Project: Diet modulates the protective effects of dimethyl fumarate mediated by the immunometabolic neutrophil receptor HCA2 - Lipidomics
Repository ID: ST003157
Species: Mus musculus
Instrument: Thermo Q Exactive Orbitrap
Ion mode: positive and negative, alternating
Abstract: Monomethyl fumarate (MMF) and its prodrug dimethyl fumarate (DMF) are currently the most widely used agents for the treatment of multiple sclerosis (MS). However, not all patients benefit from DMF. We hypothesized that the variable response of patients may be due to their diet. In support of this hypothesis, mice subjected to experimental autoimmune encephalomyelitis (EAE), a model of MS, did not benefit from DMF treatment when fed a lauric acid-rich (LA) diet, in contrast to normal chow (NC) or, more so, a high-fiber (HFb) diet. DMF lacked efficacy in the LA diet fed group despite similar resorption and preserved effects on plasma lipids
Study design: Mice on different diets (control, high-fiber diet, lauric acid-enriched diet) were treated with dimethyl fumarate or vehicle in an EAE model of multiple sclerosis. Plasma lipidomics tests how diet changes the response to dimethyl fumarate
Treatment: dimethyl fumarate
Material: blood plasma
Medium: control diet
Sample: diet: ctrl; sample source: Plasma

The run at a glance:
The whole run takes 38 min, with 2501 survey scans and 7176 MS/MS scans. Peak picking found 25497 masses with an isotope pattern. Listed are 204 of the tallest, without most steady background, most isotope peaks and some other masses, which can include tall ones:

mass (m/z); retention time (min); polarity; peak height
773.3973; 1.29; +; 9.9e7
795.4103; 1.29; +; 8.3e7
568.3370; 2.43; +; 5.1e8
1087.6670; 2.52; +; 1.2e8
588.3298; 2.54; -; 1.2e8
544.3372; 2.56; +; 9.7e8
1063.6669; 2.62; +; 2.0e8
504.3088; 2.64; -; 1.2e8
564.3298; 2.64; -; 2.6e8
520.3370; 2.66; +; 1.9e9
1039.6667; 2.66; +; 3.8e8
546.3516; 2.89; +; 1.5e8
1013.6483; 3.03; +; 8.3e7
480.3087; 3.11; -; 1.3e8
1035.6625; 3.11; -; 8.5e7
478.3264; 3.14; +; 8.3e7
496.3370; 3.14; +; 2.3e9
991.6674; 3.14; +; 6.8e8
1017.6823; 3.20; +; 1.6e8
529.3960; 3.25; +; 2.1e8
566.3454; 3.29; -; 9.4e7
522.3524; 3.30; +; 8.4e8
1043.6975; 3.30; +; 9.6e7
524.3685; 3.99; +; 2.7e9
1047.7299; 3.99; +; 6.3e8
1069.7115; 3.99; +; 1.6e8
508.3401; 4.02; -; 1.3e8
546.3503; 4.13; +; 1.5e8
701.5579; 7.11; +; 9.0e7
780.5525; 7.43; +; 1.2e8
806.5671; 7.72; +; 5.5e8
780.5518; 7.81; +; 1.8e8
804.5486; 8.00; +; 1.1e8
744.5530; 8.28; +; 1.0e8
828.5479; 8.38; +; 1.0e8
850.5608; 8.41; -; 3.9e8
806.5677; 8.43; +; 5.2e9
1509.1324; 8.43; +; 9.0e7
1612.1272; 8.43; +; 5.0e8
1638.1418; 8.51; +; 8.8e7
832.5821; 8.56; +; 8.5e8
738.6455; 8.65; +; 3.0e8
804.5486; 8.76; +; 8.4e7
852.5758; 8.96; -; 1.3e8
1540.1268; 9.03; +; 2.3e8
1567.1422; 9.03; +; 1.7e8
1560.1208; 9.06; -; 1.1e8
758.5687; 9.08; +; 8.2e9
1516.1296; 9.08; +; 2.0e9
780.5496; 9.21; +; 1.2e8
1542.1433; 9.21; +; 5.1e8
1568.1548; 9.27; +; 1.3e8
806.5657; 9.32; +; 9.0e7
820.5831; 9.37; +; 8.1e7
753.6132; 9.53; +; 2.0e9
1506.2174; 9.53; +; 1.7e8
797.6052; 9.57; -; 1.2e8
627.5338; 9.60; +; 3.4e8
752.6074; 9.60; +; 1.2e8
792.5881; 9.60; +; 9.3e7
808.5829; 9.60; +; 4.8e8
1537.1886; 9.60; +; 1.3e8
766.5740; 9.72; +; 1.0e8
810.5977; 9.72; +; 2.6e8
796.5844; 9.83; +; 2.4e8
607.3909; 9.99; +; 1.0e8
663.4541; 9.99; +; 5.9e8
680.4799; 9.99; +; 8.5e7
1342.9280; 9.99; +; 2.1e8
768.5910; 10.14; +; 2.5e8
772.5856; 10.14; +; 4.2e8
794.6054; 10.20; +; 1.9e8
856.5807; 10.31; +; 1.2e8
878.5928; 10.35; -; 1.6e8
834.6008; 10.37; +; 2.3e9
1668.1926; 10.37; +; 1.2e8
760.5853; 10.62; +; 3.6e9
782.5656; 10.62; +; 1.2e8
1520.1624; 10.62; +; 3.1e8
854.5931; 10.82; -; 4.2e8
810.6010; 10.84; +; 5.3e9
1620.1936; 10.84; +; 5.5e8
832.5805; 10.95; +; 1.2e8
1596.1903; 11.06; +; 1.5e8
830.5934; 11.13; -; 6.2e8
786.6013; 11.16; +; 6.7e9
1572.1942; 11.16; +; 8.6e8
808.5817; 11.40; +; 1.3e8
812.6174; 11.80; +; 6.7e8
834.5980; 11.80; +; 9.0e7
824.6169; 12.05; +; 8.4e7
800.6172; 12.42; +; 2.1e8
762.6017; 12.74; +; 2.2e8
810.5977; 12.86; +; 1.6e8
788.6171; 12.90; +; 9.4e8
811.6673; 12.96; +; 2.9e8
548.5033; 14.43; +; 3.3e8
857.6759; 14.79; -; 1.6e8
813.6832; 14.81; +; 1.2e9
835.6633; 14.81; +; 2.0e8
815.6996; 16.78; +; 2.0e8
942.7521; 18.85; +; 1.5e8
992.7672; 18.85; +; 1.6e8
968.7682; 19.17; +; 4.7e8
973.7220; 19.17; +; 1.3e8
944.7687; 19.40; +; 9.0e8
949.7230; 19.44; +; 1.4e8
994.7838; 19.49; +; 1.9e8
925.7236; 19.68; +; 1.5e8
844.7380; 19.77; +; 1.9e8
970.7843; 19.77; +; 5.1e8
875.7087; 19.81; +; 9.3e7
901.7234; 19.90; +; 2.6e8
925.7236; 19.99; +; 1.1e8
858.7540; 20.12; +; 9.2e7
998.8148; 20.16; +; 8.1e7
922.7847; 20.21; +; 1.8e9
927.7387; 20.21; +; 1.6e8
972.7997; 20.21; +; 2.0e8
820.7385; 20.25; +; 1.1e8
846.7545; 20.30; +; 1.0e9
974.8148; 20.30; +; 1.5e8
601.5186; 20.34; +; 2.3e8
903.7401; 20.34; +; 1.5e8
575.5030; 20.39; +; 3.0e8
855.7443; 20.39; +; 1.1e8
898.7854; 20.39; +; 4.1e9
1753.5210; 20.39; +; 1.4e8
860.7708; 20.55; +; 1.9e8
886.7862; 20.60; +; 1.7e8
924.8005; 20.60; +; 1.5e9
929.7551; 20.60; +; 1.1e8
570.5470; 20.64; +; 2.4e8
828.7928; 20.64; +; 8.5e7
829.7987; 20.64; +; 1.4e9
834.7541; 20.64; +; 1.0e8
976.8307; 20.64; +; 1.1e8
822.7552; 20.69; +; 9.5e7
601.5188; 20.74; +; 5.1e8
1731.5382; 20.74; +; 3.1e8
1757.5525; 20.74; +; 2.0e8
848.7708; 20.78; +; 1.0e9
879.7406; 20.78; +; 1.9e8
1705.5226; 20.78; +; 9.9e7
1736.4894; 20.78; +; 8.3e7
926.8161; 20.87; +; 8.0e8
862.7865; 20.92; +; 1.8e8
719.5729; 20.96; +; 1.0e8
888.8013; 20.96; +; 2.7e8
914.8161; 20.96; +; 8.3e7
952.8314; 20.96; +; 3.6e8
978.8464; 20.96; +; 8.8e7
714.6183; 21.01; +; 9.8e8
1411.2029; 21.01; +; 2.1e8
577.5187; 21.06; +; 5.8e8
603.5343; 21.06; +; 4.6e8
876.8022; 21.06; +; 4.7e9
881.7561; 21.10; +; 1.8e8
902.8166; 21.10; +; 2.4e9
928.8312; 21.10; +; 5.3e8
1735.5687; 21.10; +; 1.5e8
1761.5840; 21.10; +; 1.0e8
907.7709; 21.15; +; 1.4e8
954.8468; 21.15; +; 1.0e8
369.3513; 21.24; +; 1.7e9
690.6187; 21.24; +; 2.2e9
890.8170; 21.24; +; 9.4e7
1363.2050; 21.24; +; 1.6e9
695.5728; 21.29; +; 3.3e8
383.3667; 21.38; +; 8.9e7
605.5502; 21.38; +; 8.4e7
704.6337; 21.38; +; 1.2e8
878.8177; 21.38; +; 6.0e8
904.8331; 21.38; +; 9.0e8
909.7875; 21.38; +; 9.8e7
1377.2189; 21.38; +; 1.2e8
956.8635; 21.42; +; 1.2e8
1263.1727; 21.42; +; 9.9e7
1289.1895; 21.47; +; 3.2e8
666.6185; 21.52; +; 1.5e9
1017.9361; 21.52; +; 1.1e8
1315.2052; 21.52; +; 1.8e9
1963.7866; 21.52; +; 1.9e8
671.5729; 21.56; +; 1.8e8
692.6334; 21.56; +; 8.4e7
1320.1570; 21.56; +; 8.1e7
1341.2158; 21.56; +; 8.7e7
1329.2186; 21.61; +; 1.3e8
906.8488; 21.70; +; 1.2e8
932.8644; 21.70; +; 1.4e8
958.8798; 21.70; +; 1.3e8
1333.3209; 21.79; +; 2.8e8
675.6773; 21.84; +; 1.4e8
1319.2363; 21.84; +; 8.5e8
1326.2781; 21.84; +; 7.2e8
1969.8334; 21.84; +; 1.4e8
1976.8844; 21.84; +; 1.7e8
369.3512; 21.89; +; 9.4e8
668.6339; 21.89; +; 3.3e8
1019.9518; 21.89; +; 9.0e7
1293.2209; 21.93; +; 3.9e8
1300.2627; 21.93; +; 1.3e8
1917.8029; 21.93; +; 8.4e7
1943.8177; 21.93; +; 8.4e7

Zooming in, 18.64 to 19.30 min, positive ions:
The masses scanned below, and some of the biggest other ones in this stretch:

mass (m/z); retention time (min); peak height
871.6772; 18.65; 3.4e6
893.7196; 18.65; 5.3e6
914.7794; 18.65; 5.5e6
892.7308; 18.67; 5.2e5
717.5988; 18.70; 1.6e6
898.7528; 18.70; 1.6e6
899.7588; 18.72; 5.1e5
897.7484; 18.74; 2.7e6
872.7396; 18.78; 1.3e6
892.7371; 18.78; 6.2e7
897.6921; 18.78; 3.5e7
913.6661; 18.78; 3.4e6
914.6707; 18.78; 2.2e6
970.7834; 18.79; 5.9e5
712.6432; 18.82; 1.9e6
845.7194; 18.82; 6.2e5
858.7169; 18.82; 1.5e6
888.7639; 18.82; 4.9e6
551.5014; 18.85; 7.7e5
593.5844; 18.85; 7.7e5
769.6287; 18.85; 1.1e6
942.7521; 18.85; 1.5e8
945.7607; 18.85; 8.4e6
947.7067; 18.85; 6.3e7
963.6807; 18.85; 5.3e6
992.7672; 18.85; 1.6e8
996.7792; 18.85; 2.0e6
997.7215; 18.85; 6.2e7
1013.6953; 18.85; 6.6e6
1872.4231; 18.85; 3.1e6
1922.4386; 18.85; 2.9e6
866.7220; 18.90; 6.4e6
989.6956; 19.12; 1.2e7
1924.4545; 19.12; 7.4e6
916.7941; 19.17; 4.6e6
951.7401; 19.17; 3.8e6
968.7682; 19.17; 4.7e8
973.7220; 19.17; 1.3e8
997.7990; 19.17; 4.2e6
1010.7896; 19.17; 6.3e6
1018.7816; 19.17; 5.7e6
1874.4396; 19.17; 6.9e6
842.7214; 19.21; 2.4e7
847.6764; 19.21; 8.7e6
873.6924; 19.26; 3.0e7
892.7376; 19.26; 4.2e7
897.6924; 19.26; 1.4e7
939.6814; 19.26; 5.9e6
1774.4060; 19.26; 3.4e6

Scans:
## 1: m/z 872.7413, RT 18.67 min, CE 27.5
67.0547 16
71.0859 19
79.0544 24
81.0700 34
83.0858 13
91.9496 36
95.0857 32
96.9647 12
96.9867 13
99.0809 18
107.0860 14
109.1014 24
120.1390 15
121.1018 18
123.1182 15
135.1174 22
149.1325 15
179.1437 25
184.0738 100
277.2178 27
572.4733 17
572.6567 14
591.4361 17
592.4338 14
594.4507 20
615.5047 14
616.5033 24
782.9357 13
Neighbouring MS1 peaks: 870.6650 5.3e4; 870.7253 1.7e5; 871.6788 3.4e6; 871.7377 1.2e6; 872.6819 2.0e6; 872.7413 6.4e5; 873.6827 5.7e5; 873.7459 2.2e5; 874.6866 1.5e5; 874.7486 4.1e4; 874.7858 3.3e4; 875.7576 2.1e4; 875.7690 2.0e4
Small ions: 135.1174 C10H15+, 123.1182 C9H15+, 121.1018 C9H13+, 109.1014 C8H13+, 107.0860 C8H11+, 95.0857 C7H11+, 83.0858 C6H11+, 81.0700 C6H9+, 79.0544 C6H7+, 71.0859 C5H11+, 67.0547 C5H7+. No confident formula. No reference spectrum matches. The spectrum may be mixed.

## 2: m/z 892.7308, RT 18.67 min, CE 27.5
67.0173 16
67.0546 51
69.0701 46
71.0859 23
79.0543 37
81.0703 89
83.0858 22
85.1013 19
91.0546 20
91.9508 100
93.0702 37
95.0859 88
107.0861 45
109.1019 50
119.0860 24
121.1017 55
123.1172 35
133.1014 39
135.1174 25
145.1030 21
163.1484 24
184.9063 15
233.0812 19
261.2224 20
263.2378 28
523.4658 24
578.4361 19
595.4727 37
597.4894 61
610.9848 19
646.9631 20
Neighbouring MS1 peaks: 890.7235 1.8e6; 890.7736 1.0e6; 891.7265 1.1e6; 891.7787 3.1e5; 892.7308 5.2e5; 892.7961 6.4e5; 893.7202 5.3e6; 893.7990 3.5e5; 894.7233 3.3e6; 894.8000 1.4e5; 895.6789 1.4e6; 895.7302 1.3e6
Best ion formula, uncertain: C57H98NO6+. Another ion of the same compound would help confirm this. The spectrum may be mixed.
Peaks:
- 597.4894 C39H65O4+
- 595.4727 C39H63O4+
- 263.2378 C18H31O+
- 261.2224 C18H29O+
- 233.0812 C13H13O4+
- 163.1484 C12H19+
- 145.1030 C11H13+
- 135.1174 C10H15+
- 133.1014 C10H13+
- 123.1172 C9H15+
- 121.1017 C9H13+
- 119.0860 C9H11+
- 109.1019 C8H13+
- 107.0861 C8H11+
- 95.0859 C7H11+
- 93.0702 C7H9+
- 91.0546 C7H7+
- 85.1013 C6H13+
- 83.0858 C6H11+
- 81.0703 C6H9+
- 79.0543 C6H7+
- 71.0859 C5H11+
- 69.0701 C5H9+
- 67.0546 C5H7+
- 67.0173 C4H3O+

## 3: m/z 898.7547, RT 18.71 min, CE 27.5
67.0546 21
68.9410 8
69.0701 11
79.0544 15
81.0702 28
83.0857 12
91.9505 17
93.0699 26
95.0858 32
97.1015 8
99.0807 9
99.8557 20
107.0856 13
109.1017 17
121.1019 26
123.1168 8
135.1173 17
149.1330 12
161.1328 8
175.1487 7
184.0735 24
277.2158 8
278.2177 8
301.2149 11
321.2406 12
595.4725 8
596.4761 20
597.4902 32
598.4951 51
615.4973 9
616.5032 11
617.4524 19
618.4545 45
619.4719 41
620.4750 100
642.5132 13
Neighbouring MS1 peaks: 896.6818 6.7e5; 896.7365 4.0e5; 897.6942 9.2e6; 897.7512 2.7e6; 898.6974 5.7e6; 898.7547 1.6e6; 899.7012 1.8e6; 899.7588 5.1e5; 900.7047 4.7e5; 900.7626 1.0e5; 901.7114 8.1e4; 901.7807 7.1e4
The ion is C55H102NaO7+. Class: Glycerolipids. What was isolated is the M+1 isotope of that ion. The spectrum may be mixed.

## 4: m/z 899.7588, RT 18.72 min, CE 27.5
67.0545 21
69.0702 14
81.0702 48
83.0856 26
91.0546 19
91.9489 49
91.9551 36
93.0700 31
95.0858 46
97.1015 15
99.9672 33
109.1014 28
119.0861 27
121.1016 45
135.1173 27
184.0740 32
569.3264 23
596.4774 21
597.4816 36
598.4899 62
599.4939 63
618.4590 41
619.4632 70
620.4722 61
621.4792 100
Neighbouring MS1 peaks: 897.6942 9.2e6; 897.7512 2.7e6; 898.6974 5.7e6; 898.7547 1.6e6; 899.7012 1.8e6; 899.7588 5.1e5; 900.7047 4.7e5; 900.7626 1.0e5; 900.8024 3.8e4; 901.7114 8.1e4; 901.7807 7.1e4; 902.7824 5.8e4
Small ions: 135.1173 C10H15+, 121.1016 C9H13+, 119.0861 C9H11+, 109.1014 C8H13+, 97.1015 C7H13+, 95.0858 C7H11+, 93.0700 C7H9+, 91.0546 C7H7+, 83.0856 C6H11+, 81.0702 C6H9+, 69.0702 C5H9+, 67.0545 C5H7+. No confident formula. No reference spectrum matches. The spectrum may be mixed.

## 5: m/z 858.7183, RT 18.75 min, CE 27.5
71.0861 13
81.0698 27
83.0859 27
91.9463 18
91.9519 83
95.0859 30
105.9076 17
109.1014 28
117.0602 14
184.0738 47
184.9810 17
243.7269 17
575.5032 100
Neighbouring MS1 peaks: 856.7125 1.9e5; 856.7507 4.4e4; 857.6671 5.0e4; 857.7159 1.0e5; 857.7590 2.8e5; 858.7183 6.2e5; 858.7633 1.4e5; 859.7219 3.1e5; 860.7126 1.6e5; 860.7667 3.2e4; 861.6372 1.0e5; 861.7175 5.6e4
Small ions: 109.1014 C8H13+, 95.0859 C7H11+, 83.0859 C6H11+, 81.0698 C6H9+, 71.0861 C5H11+. No confident formula. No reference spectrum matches.

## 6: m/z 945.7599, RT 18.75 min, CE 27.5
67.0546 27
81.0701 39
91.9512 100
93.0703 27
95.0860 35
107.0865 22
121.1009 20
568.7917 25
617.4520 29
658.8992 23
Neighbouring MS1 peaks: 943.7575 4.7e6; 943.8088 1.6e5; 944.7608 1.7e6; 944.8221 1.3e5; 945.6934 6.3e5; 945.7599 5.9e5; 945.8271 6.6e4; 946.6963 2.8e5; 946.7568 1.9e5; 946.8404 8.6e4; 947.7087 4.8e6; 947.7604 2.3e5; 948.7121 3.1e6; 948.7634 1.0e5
Small ions: 107.0865 C8H11+, 95.0860 C7H11+, 93.0703 C7H9+, 81.0701 C6H9+, 67.0546 C5H7+. No confident formula. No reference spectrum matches. The spectrum may be mixed.

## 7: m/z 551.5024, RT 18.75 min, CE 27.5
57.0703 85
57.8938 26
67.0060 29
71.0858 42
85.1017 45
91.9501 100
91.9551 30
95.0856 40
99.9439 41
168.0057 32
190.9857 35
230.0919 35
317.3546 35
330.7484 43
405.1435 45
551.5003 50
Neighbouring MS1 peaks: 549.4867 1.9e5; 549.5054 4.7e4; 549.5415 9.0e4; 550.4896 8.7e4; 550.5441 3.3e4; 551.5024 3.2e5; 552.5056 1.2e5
The ion is C35H67O4+. This scan alone may not settle the call. Some main peaks are unassigned, so the spectrum may be mixed.

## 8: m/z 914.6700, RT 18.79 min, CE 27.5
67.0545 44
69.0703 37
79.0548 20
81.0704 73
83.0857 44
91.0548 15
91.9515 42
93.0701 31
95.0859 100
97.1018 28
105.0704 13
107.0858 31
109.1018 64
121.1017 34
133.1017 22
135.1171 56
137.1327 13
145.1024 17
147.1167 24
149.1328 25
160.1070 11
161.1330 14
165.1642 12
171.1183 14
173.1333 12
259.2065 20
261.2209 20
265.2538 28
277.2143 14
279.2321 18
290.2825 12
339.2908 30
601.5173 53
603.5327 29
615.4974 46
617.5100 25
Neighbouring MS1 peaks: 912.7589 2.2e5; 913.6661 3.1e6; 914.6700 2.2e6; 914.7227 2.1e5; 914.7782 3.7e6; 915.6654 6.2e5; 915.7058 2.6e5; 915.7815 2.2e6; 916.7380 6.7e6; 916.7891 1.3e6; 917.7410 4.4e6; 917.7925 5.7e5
Small ions: 173.1333 C13H17+, 171.1183 C13H15+, 165.1642 C12H21+, 161.1330 C12H17+, 149.1328 C11H17+, 145.1024 C11H13+, 137.1327 C10H17+, 135.1171 C10H15+, 133.1017 C10H13+, 121.1017 C9H13+, 109.1018 C8H13+, 107.0858 C8H11+, 105.0704 C8H9+, 97.1018 C7H13+, 95.0859 C7H11+, 93.0701 C7H9+, 91.0548 C7H7+, 83.0857 C6H11+, 81.0704 C6H9+, 79.0548 C6H7+, 69.0703 C5H9+, 67.0545 C5H7+. No confident formula. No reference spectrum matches. The spectrum may be mixed.

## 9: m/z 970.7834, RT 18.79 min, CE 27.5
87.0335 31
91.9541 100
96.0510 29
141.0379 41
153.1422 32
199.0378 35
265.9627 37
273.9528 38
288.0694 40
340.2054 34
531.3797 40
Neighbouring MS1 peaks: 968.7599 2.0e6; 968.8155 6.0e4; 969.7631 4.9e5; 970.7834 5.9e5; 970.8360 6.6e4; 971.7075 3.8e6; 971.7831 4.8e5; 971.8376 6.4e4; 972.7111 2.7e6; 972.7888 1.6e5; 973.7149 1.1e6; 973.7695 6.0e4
Best ion formula, uncertain: C63H104NO6+. This scan alone may not settle the call. Some main peaks are unassigned, so the spectrum may be mixed.

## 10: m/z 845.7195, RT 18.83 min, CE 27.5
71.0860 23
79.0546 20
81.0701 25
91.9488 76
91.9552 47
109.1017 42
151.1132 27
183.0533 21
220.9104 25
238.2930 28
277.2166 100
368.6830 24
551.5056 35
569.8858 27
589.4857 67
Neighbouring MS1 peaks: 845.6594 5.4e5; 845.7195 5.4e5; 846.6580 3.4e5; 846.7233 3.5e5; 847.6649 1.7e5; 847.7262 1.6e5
Small ions: 151.1132 C10H15O+, 109.1017 C8H13+, 81.0701 C6H9+, 79.0546 C6H7+, 71.0860 C5H11+. No confident formula. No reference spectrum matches. The spectrum may be mixed.

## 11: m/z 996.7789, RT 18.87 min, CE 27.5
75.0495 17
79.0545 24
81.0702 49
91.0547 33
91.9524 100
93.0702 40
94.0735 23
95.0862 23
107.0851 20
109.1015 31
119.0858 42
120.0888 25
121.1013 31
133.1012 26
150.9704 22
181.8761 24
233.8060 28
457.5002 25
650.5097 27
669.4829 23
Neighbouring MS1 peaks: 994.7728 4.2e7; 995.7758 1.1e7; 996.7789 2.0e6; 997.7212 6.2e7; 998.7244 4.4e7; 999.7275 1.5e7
Small ions: 121.1013 C9H13+, 119.0858 C9H11+, 109.1015 C8H13+, 95.0862 C7H11+, 93.0702 C7H9+, 91.0547 C7H7+, 81.0702 C6H9+, 79.0545 C6H7+. No confident formula. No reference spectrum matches.

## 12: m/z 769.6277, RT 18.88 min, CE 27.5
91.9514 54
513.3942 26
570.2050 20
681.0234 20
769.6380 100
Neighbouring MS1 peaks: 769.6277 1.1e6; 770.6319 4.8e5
The ion is C47H86NaO6+. This scan alone may not settle the call.

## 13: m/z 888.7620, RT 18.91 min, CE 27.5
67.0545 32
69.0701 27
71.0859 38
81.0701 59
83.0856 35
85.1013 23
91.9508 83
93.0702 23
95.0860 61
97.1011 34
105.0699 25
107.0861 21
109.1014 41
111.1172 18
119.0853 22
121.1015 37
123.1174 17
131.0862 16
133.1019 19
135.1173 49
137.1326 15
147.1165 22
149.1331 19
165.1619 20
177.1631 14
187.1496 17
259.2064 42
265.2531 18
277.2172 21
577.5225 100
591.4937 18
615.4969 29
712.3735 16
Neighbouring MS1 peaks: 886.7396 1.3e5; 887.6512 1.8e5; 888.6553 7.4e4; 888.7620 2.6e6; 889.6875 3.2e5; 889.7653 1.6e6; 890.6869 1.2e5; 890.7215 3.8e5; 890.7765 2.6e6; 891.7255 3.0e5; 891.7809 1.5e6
Small ions: 149.1331 C11H17+, 135.1173 C10H15+, 133.1019 C10H13+, 131.0862 C10H11+, 123.1174 C9H15+, 121.1015 C9H13+, 111.1172 C8H15+, 109.1014 C8H13+, 107.0861 C8H11+, 105.0699 C8H9+, 97.1011 C7H13+, 95.0860 C7H11+, 93.0702 C7H9+, 85.1013 C6H13+, 83.0856 C6H11+, 81.0701 C6H9+, 71.0859 C5H11+, 69.0701 C5H9+, 67.0545 C5H7+. No confident formula. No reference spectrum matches.

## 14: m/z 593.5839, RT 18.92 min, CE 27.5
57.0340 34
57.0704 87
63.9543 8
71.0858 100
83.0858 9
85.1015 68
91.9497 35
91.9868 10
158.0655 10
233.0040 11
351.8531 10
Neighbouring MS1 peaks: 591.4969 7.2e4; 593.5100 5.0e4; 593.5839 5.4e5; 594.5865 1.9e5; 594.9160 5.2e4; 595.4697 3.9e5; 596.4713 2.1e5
Tentative formulas, best first: C39H77O3+, score 0.54. If right, neutral C39H76O3, [M+H]+. If C39H77O3+: fragment formulas: 85.1015 C6H13+, 83.0858 C6H11+, 71.0858 C5H11+, 57.0704 C4H9+, 57.0340 C3H5O+. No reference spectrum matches.

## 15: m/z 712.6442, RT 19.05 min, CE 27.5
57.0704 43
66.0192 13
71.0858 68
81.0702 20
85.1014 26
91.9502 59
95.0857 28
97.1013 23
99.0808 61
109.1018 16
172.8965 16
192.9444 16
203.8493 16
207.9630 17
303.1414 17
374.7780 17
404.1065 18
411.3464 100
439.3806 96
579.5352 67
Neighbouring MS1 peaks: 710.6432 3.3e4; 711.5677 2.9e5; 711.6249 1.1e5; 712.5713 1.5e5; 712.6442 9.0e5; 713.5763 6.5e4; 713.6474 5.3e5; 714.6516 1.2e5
triacylglycerol; TG 40:0; C43H82O6; [M+NH4]+.
Peaks:
- 579.5352 C37H71O4+
- 439.3806 C27H51O4+
- 411.3464 C25H47O4+
- 109.1018 C8H13+
- 99.0808 C6H11O+
- 97.1013 C7H13+
- 95.0857 C7H11+
- 85.1014 C6H13+
- 81.0702 C6H9+
- 71.0858 C5H11+
- 57.0704 C4H9+

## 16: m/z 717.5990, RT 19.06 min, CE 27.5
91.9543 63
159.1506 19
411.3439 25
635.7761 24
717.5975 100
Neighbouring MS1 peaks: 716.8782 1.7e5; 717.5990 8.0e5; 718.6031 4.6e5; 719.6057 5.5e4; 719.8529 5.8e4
The ion is C43H82NaO6+. Another ion of the same compound would help confirm this.

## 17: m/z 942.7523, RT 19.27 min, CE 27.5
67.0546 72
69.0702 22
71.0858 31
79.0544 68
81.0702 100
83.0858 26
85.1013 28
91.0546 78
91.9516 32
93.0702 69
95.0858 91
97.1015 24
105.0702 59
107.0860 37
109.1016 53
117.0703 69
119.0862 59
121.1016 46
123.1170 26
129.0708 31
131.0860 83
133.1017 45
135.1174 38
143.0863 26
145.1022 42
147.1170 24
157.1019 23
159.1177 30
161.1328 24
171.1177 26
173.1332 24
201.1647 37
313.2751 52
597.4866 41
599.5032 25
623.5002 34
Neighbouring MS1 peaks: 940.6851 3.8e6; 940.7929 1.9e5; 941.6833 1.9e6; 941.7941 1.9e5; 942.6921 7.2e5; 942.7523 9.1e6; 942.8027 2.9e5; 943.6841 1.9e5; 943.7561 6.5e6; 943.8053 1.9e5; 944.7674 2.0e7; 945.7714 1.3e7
Likely formula C61H96O6 ([M+NH4]+, ion C61H100NO6+). Class: Glycerolipids.
Peaks:
- 623.5002 C41H67O4+
- 599.5032 C39H67O4+
- 597.4866 C39H65O4+
- 313.2751 C19H37O3+
- 201.1647 C15H21+
- 173.1332 C13H17+
- 171.1177 C13H15+
- 161.1328 C12H17+
- 159.1177 C12H15+
- 157.1019 C12H13+
- 147.1170 C11H15+
- 145.1022 C11H13+
- 143.0863 C11H11+
- 135.1174 C10H15+
- 133.1017 C10H13+
- 131.0860 C10H11+
- 129.0708 C10H9+
- 123.1170 C9H15+
- 121.1016 C9H13+
- 119.0862 C9H11+
- 117.0703 C9H9+
- 109.1016 C8H13+
- 107.0860 C8H11+
- 105.0702 C8H9+
- 97.1015 C7H13+
- 95.0858 C7H11+
- 93.0702 C7H9+
- 91.0546 C7H7+
- 85.1013 C6H13+
- 83.0858 C6H11+
- 81.0702 C6H9+
- 79.0544 C6H7+
- 71.0858 C5H11+
- 69.0702 C5H9+
- 67.0546 C5H7+

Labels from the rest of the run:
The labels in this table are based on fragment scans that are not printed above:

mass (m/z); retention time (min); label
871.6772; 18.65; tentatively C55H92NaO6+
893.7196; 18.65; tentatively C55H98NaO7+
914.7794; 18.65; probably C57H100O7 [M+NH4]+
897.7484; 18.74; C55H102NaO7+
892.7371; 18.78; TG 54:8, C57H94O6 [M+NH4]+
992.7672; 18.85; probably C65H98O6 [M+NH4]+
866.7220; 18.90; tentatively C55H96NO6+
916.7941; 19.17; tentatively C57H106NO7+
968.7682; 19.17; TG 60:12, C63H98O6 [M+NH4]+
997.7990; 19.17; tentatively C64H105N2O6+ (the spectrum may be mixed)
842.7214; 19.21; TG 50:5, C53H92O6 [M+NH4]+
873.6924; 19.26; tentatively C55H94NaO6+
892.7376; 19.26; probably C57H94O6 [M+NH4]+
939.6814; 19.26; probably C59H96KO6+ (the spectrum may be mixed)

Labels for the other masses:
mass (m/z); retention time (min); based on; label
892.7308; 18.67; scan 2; tentatively C57H98NO6+ (the spectrum may be mixed)
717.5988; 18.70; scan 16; probably C43H82NaO6+
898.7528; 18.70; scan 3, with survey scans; probably an isotope peak of 897.7484
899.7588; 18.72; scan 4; no label
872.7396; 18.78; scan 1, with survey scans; probably an isotope peak of 871.7358
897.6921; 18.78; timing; probably [M+Na]+ of the molecule that gives 892.7371 (TG 54:8)
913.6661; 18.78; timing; probably [M+K]+ of the molecule that gives 892.7371 (TG 54:8)
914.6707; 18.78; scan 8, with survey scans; probably an isotope peak of 913.6661
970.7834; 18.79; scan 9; tentatively C63H104NO6+ (the spectrum may be mixed)
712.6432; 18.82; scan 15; TG 40:0, C43H82O6 [M+NH4]+
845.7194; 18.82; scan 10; no label
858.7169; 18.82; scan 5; no label
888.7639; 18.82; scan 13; no label
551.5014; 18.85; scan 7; probably C35H67O4+ (the spectrum may be mixed)
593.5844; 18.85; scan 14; no label
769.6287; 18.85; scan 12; probably C47H86NaO6+
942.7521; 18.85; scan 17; probably C61H96O6 [M+NH4]+
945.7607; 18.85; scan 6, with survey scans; probably an isotope peak of 942.7521
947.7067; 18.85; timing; probably [M+Na]+ of the molecule that gives 942.7521 (C61H96O6)
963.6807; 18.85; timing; probably [M+K]+ of the molecule that gives 942.7521 (C61H96O6)
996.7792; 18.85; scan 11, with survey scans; probably an isotope peak of 992.7672
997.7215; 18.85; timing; probably [M+Na]+ of the molecule that gives 992.7672 (C65H98O6)
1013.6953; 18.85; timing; probably [M+K]+ of the molecule that gives 992.7672 (C65H98O6)
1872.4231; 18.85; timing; probably [2M+Na]+ of the molecule that gives 942.7521 (C61H96O6)
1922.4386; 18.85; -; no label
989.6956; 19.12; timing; probably [M+K]+ of the molecule that gives 968.7682 (TG 60:12)
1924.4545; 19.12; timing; probably [2M+Na]+ of the molecule that gives 968.7682 (TG 60:12)
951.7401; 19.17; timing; probably [M+H]+ of the molecule that gives 968.7682 (TG 60:12)
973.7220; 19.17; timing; probably [M+Na]+ of the molecule that gives 968.7682 (TG 60:12)
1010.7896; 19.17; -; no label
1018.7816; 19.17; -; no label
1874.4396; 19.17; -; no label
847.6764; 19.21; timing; probably [M+Na]+ of the molecule that gives 842.7214 (TG 50:5)
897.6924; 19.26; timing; probably [M+Na]+ of the molecule that gives 892.7376 (C57H94O6)
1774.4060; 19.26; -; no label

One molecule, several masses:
- At 18.78 min, 3 masses probably come from one molecule, TG 54:8 (C57H94O6): 892.7371 [M+NH4]+, 897.6921 [M+Na]+ and 913.6661 [M+K]+.
- At 18.85 min, 4 masses probably come from one molecule, C61H96O6: 942.7521 [M+NH4]+, 947.7067 [M+Na]+, 963.6807 [M+K]+ and 1872.4231 [2M+Na]+.
- At 18.85 min, 3 masses probably come from one molecule, C65H98O6: 992.7672 [M+NH4]+, 997.7215 [M+Na]+ and 1013.6953 [M+K]+.
- At 19.17 min, 5 masses probably come from one molecule, TG 60:12 (C63H98O6): 968.7682 [M+NH4]+, 951.7401 [M+H]+, 973.7220 [M+Na]+, 989.6956 [M+K]+ and 1924.4545 [2M+Na]+.
- At 19.21 min, 2 masses probably come from one molecule, TG 50:5 (C53H92O6): 842.7214 [M+NH4]+ and 847.6764 [M+Na]+.
- At 19.26 min, 2 masses probably come from one molecule, C57H94O6: 892.7376 [M+NH4]+ and 897.6924 [M+Na]+.